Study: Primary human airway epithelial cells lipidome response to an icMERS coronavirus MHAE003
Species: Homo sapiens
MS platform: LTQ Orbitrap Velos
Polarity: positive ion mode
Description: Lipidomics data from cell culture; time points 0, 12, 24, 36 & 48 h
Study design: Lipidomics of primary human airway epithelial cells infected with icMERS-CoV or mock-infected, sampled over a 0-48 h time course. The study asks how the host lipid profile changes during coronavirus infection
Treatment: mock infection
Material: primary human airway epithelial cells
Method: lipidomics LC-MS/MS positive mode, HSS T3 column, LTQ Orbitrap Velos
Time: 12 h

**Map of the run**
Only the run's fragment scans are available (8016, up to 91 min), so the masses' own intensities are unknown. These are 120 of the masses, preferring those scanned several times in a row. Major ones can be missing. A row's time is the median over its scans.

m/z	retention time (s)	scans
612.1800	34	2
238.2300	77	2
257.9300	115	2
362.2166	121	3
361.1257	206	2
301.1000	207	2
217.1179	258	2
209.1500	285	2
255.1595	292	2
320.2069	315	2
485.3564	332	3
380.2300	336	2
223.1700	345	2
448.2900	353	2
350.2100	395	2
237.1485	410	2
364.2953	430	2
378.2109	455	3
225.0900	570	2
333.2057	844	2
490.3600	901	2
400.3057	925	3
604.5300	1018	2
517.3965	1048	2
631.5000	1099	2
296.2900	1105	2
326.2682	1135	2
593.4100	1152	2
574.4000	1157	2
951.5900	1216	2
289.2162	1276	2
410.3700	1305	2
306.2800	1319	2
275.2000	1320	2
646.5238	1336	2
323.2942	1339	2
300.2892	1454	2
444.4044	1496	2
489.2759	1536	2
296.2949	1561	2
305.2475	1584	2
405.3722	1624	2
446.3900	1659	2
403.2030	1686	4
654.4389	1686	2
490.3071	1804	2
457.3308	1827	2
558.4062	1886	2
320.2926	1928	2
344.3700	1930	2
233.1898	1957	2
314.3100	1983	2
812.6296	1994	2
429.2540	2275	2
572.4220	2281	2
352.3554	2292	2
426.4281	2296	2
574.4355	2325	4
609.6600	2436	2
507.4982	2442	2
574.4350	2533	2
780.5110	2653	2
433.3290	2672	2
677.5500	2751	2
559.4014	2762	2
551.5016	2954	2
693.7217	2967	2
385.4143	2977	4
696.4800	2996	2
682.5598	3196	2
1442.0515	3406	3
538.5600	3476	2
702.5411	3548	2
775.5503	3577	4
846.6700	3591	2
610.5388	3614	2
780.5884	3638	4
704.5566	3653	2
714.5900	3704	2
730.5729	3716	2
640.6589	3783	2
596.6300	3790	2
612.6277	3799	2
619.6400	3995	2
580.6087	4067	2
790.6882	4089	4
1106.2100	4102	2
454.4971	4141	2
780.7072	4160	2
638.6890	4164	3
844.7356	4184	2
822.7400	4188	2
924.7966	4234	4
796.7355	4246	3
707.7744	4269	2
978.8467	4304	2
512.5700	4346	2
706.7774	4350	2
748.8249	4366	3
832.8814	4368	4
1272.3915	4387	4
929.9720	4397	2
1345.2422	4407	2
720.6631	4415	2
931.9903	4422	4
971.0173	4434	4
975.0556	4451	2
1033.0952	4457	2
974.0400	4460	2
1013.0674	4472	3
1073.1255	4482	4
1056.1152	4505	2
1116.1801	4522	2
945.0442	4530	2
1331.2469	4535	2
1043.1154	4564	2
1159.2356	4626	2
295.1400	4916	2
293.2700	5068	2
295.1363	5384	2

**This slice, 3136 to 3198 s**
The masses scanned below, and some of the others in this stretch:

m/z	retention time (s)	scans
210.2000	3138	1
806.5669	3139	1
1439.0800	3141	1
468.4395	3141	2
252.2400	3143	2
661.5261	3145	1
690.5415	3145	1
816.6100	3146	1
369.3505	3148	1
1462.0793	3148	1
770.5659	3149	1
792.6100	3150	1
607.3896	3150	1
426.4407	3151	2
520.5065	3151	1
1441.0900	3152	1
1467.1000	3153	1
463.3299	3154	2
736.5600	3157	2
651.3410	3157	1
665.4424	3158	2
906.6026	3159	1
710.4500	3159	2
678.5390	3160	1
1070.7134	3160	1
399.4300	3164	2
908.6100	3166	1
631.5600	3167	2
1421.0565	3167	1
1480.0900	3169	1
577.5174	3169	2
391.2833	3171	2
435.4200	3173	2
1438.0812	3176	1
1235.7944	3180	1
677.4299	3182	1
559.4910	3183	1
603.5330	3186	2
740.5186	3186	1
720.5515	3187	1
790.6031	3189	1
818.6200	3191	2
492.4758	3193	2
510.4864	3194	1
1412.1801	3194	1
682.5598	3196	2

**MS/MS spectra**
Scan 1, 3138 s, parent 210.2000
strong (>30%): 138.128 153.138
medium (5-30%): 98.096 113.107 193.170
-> Unassigned.

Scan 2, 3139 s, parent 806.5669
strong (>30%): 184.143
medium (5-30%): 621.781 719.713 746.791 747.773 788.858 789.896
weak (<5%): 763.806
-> Ion formula C46H81NO8P+; adduct and structure open. This scan alone may not settle the call. Some main peaks are unassigned, so the spectrum may be mixed.

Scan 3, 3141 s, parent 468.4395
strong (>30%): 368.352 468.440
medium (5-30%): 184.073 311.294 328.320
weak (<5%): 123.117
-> [M+H]+ of C29H57NO3; probably CCCCCCCCCCCCCCCCCC(=O)OCCN1C(C)(C)CC(O)CC1(C)C or a near isomer. Class: Fatty Acyls.
Annotated peaks: 123.117 C9H15+; 311.294 C20H39O2+; 328.320 C20H42NO2+; 368.352 C23H46NO2+; 468.440 precursor

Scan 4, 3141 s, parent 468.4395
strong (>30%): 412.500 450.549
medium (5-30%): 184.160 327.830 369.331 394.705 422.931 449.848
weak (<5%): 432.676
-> Ion formula C29H58NO3+; adduct and structure open. This scan alone may not settle the call. Some main peaks are unassigned, so the spectrum may be mixed.

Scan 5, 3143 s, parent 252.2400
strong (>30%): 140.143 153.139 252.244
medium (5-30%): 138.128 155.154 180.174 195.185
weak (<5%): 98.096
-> No annotation.

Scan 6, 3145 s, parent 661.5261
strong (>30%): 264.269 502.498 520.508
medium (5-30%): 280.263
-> Likely the lipid PE-Cer 34:1;O2 (C36H73N2O6P, [M+H]+).
Annotated peaks: 264.269 C18H34N+; 280.263 C18H34NO+; 502.498 C34H64NO+; 520.508 C34H66NO2+

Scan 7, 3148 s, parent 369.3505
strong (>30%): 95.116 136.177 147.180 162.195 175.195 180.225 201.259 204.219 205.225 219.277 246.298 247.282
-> Ion formula C27H45+; adduct and structure open. This scan alone may not settle the call. Some main peaks are unassigned, so the spectrum may be mixed.

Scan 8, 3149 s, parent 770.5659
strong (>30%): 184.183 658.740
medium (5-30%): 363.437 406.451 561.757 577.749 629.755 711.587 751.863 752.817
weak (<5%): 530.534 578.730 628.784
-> Ion formula probably C43H81NO8P+.

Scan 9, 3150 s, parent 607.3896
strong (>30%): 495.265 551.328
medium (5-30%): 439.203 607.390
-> C38H56O4P+; most likely C38H55O4P as [M+H]+. No structure assigned.
Ranked candidates for C38H55O4P [M+H]+: CC(C)(C)c1ccc(OP(=O)(Oc2ccc(C(C)(C)C)cc2C(C)(C)C)Oc2ccc(C(C)(C)C)cc2C(C)(C)C)cc1 (in silico) (17%); (2-tert-butylphenyl) bis(2,4-ditert-butylphenyl) phosphate, CC(C)(C)c1ccc(OP(=O)(Oc2ccccc2C(C)(C)C)Oc2ccc(C(C)(C)C)cc2C(C)(C)C)c(C(C)(C)C)c1 (3%); other (80%)
Annotated peaks: 439.203 C26H32O4P+; 495.265 C30H40O4P+; 551.328 C34H48O4P+ (loss of C4H8); 607.390 precursor

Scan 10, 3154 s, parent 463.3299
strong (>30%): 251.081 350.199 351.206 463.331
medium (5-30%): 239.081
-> Tentatively 1,4-bis(octylamino)anthracene-9,10-dione, CCCCCCCCNc1ccc(NCCCCCCCC)c2c1C(=O)c1ccccc1C2=O or a related isomer (C30H42N2O2, [M+H]+). Class: Anthracenes.
Ranked candidates for C30H42N2O2 [M+H]+: 1,4-bis(octylamino)anthracene-9,10-dione, CCCCCCCCNc1ccc(NCCCCCCCC)c2c1C(=O)c1ccccc1C2=O (26%); 1,4-bis(2-ethylhexylamino)anthracene-9,10-dione, CCCCC(CC)CNc1ccc(NCC(CC)CCCC)c2c1C(=O)c1ccccc1C2=O (26%); other (48%)
Annotated peaks: 239.081 C14H11N2O2+; 251.081 C15H11N2O2+; 350.199 C22H26N2O2+•; 351.206 C22H27N2O2+; 463.331 precursor

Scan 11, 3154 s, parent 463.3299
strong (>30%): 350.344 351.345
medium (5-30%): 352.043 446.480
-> Ion formula C30H43N2O2+; adduct and structure open. This scan alone may not settle the call.

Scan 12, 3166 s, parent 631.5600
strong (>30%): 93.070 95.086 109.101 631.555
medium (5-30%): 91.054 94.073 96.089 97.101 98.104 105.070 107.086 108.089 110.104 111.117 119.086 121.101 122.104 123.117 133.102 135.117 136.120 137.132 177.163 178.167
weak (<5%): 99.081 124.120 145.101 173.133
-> Candidate ion formulas, none certain: C36H75N2O6+ 0.79. Under C36H75N2O6+: peaks explained: 177.163 C13H21+, 173.133 C13H17+, 145.101 C11H13+, 137.132 C10H17+, 135.117 C10H15+, 133.102 C10H13+, 123.117 C9H15+, 121.101 C9H13+, 119.086 C9H11+, 111.117 C8H15+, 109.101 C8H13+, 107.086 C8H11+, 105.070 C8H9+, 99.081 C6H11O+, 97.101 C7H13+, 95.086 C7H11+, 93.070 C7H9+, 91.054 C7H7+.

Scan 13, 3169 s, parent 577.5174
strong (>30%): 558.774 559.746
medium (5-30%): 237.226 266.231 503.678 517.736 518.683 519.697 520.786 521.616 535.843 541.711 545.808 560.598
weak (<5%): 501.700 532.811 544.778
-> Ion formula C37H69O4+; adduct and structure open. This scan alone may not settle the call.

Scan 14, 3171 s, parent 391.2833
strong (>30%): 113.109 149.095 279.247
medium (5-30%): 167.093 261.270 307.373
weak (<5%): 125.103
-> Ion formula probably C24H39O4+. Some main peaks are unassigned, so the spectrum may be mixed.

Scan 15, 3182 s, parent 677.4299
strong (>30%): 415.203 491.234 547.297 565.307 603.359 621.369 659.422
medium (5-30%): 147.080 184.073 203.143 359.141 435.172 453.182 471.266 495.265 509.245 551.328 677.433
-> Ion formula probably C42H62O5P+.
Annotated peaks: 147.080 C10H11O+; 203.143 C14H19O+; 415.203 C24H32O4P+; 435.172 C26H28O4P+; 453.182 C26H30O5P+; 471.266 C28H40O4P+; 491.234 C30H36O4P+; 495.265 C30H40O4P+; 509.245 C30H38O5P+; 547.297 C34H44O4P+; 551.328 C34H48O4P+; 565.307 C34H46O5P+; 603.359 C38H52O4P+ (loss of C4H10O); 621.369 C38H54O5P+ (loss of C4H8); 659.422 C42H60O4P+ (loss of H2O); 677.433 precursor

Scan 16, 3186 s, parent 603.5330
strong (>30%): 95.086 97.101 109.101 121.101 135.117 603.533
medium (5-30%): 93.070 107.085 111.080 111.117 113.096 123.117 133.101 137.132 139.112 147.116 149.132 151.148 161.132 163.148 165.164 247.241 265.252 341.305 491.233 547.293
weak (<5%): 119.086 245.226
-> C39H71O4+; most likely C39H72O5 as [M+H-H2O]+. No structure assigned. Class: Glycerolipids.
Annotated peaks: 93.070 C7H9+; 95.086 C7H11+; 97.101 C7H13+; 107.085 C8H11+; 109.101 C8H13+; 111.080 C7H11O+; 111.117 C8H15+; 113.096 C7H13O+; 119.086 C9H11+; 121.101 C9H13+; 123.117 C9H15+; 133.101 C10H13+; 135.117 C10H15+; 137.132 C10H17+; 139.112 C9H15O+; 147.116 C11H15+; 149.132 C11H17+; 151.148 C11H19+; 161.132 C12H17+; 163.148 C12H19+; 165.164 C12H21+; 245.226 C18H29+; 247.241 C18H31+; 265.252 C18H33O+; 341.305 C21H41O3+; 603.533 precursor

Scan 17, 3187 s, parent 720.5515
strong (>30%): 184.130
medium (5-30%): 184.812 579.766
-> Ion formula C39H79NO8P+; adduct and structure open. This scan alone may not settle the call. Some main peaks are unassigned, so the spectrum may be mixed.

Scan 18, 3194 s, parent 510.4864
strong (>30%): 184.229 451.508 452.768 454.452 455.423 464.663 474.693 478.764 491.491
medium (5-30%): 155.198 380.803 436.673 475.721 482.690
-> Ion formula probably C32H64NO3+. This scan alone may not settle the call.

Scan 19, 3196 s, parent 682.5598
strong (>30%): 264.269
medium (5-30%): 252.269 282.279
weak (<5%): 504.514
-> Tentatively the lipid HexCer 34:1;O2 (C40H77NO8, [M+H-H2O]+).
Annotated peaks: 252.269 C17H34N+; 264.269 C18H34N+; 282.279 C18H36NO+; 504.514 C34H66NO+

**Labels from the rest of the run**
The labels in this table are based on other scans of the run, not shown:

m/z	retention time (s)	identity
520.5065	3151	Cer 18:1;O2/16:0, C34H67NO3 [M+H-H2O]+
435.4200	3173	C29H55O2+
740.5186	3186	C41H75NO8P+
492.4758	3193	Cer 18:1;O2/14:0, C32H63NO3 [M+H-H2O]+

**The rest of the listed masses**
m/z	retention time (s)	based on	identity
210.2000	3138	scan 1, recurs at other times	unassigned (perhaps background, or a peak's tail)
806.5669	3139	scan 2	probably C46H81NO8P+ (the spectrum may be mixed)
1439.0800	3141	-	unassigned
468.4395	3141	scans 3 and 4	likely CCCCCCCCCCCCCCCCCC(=O)OCCN1C(C)(C)CC(O)CC1(C)C or an isomer, C29H57NO3 [M+H]+, usually a lab contaminant
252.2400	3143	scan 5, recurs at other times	unassigned (perhaps background, or a peak's tail)
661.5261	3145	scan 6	likely PE-Cer 34:1;O2, C36H73N2O6P [M+H]+
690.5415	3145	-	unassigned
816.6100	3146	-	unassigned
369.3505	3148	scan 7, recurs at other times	probably C27H45+ (the spectrum may be mixed) (perhaps background, or a peak's tail)
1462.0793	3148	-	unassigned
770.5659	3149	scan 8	tentatively C43H81NO8P+
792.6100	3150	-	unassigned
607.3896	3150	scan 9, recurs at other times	probably C38H55O4P [M+H]+ (perhaps background, or a peak's tail)
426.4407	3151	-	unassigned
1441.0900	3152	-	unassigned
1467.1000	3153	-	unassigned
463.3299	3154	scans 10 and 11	tentatively 1,4-bis(octylamino)anthracene-9,10-dione or an isomer, C30H42N2O2 [M+H]+, usually a lab contaminant
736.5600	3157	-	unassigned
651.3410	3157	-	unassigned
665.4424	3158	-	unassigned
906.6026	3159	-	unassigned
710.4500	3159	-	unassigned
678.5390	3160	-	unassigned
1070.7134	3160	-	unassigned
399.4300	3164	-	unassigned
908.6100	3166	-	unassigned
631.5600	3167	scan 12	unassigned
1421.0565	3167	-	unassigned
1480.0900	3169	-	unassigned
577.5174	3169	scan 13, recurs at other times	probably C37H69O4+ (perhaps background, or a peak's tail)
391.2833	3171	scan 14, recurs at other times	tentatively C24H39O4+ (the spectrum may be mixed) (perhaps background, or a peak's tail)
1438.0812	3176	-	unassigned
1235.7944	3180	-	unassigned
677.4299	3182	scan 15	tentatively C42H62O5P+
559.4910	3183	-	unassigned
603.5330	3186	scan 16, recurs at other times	probably C39H72O5 [M+H-H2O]+ (perhaps background, or a peak's tail)
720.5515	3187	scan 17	probably C39H79NO8P+ (the spectrum may be mixed)
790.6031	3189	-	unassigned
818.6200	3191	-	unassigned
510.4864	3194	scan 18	tentatively C32H64NO3+
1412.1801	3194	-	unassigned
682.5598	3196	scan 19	tentatively HexCer 34:1;O2, C40H77NO8 [M+H-H2O]+